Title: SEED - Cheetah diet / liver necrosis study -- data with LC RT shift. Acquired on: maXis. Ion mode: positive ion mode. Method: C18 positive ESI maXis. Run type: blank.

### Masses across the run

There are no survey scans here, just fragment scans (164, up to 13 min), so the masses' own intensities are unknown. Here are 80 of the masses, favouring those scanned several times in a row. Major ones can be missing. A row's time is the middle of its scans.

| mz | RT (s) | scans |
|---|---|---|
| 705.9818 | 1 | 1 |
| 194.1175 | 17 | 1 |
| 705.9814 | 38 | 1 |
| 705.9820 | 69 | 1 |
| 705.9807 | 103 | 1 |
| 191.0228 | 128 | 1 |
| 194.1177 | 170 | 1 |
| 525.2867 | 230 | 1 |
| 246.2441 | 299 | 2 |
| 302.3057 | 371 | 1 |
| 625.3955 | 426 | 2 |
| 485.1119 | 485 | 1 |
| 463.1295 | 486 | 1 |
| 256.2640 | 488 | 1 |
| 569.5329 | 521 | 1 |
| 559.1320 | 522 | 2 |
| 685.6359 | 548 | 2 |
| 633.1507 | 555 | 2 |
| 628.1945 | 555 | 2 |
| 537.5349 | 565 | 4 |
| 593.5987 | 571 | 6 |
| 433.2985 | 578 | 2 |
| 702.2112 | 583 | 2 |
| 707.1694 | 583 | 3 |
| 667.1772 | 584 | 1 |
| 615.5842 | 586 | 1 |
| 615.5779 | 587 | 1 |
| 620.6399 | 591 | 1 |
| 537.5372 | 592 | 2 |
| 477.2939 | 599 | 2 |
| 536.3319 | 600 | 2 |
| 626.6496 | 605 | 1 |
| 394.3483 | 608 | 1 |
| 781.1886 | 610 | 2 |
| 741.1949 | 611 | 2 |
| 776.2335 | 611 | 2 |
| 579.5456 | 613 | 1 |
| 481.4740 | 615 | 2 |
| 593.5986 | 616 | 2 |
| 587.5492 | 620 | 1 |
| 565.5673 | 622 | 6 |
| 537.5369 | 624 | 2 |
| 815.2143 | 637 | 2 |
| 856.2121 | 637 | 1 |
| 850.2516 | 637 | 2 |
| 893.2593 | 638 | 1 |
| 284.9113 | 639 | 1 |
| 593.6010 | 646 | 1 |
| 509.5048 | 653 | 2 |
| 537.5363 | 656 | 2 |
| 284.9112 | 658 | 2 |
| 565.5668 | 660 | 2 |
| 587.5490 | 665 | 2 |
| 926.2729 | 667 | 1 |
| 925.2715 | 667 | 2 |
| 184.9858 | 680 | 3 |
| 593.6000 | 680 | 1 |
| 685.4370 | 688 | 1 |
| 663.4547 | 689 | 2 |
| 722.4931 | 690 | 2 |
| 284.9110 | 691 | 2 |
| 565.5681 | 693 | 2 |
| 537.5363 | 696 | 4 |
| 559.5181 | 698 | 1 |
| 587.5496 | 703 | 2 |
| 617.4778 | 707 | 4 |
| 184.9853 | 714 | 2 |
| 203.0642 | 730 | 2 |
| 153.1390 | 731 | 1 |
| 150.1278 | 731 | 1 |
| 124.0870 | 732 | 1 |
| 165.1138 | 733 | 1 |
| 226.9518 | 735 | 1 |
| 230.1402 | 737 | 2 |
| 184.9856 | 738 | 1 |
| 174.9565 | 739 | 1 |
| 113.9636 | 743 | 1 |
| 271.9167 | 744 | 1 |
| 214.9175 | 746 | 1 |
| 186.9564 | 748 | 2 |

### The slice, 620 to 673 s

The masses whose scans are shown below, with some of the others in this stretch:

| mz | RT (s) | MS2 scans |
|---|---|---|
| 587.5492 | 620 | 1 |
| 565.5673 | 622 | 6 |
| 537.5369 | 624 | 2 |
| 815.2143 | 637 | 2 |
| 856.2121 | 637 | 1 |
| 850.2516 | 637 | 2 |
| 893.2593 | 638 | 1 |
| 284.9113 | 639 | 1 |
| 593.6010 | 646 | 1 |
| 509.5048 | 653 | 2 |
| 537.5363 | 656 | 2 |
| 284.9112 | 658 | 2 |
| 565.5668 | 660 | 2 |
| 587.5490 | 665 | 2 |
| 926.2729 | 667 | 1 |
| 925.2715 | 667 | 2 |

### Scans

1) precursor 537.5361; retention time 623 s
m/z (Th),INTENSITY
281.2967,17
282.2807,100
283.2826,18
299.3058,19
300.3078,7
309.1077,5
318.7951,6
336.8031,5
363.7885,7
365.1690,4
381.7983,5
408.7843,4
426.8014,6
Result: The ion is C34H69N2O2+.

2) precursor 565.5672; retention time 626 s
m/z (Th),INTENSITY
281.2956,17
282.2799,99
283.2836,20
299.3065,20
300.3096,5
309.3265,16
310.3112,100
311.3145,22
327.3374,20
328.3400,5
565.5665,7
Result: Likely N-[2-(hexadecanoylamino)ethyl]octadecanamide, CCCCCCCCCCCCCCCCCC(=O)NCCNC(=O)CCCCCCCCCCCCCCC or a close isomer (C36H72N2O2, [M+H]+). (p = 0.73).
Peak assignments: 565.5665: C36H73N2O2+ precursor | 327.3374: C20H43N2O+ | 310.3112: C20H40NO+ | 309.3265: C20H41N2+ | 299.3065: C18H39N2O+ | 282.2799: C18H36NO+ | 281.2956: C18H37N2+

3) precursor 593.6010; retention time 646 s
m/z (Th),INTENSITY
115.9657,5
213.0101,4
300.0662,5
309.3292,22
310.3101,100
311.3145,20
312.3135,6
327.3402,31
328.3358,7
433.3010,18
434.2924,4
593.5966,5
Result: Tentative composition C38H77N2O2+. This spectrum alone may not be enough to confirm it. (p = 0.65).
Peak assignments: 593.5966: C38H77N2O2+ precursor | 310.3101: C20H40NO+
Candidates for C38H76N2O2 [M+H]+, with the chance of each: CCCCCCCCCCCCCCCCCC(=O)NCCNC(=O)CCCCCCCCCCCCCCCCC, p=39% | not listed, p=61%

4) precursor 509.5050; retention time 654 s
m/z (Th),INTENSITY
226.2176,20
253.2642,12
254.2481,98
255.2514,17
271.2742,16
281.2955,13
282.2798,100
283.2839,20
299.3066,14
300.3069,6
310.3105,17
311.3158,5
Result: [M+H]+ of C32H64N2O2; a weak lead is N-[2-(tetradecanoylamino)ethyl]hexadecanamide, CCCCCCCCCCCCCCCC(=O)NCCNC(=O)CCCCCCCCCCCCC or something close to it. (p = 0.50). Likely class: Fatty Acyls.
Peak assignments: 310.3105: C20H40NO+ | 299.3066: C18H39N2O+ | 282.2798: C18H36NO+ | 281.2955: C18H37N2+ | 271.2742: C16H35N2O+ | 254.2481: C16H32NO+ | 253.2642: C16H33N2+ | 226.2176: C14H28NO+

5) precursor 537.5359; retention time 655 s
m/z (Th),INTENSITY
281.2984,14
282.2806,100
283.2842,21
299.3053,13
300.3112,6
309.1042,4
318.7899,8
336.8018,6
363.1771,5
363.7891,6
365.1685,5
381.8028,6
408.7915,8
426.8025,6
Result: The ion is C34H69N2O2+. This scan alone may not settle the call.

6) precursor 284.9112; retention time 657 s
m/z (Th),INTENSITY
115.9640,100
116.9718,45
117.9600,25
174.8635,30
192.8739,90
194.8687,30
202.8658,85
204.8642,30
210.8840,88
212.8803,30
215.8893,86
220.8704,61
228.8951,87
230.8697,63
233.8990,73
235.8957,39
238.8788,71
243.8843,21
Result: Likely inorganic or metal-containing ion. (p = 0.80)

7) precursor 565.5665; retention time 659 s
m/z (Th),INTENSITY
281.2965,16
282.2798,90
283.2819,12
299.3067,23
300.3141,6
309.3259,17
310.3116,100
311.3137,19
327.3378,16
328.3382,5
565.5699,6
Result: Likely N-[2-(hexadecanoylamino)ethyl]octadecanamide, CCCCCCCCCCCCCCCCCC(=O)NCCNC(=O)CCCCCCCCCCCCCCC or a close isomer (C36H72N2O2, [M+H]+). (p = 0.73).
Peak assignments: 565.5699: C36H73N2O2+ precursor | 327.3378: C20H43N2O+ | 310.3116: C20H40NO+ | 309.3259: C20H41N2+ | 299.3067: C18H39N2O+ | 282.2798: C18H36NO+ | 281.2965: C18H37N2+

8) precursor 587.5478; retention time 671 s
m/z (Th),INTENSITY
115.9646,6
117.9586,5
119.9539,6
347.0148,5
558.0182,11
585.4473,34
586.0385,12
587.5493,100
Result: The ion is C36H72N2NaO2+. Another ion of the same compound would help confirm this.

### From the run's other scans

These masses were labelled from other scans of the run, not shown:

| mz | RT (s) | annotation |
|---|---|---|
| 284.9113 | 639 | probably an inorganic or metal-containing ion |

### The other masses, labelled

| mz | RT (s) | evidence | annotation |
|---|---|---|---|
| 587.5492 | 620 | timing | probably [M+Na]+ of the molecule that gives 565.5673 (likely N-[2-(hexadecanoylamino)ethyl]octadecanamide or an isomer), usually a lab contaminant |
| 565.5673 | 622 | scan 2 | likely N-[2-(hexadecanoylamino)ethyl]octadecanamide or an isomer, C36H72N2O2 [M+H]+, usually a lab contaminant |
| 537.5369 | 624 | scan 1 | probably C34H69N2O2+ |
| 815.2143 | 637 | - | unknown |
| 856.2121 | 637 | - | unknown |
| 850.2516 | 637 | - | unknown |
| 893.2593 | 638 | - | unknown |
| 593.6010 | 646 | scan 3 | tentatively C38H77N2O2+ |
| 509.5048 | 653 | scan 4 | tentatively N-[2-(tetradecanoylamino)ethyl]hexadecanamide or an isomer, C32H64N2O2 [M+H]+, usually a lab contaminant |
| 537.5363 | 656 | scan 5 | probably C34H69N2O2+ |
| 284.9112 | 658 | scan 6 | probably an inorganic or metal-containing ion |
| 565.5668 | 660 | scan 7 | likely N-[2-(hexadecanoylamino)ethyl]octadecanamide or an isomer, C36H72N2O2 [M+H]+, usually a lab contaminant |
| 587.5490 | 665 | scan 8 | probably C36H72N2NaO2+ |
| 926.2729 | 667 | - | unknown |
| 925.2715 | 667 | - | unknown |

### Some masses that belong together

- At 622 s, 2 masses probably come from one molecule, likely N-[2-(hexadecanoylamino)ethyl]octadecanamide or an isomer (C36H72N2O2), usually a lab contaminant: 565.5673 [M+H]+ and 587.5492 [M+Na]+.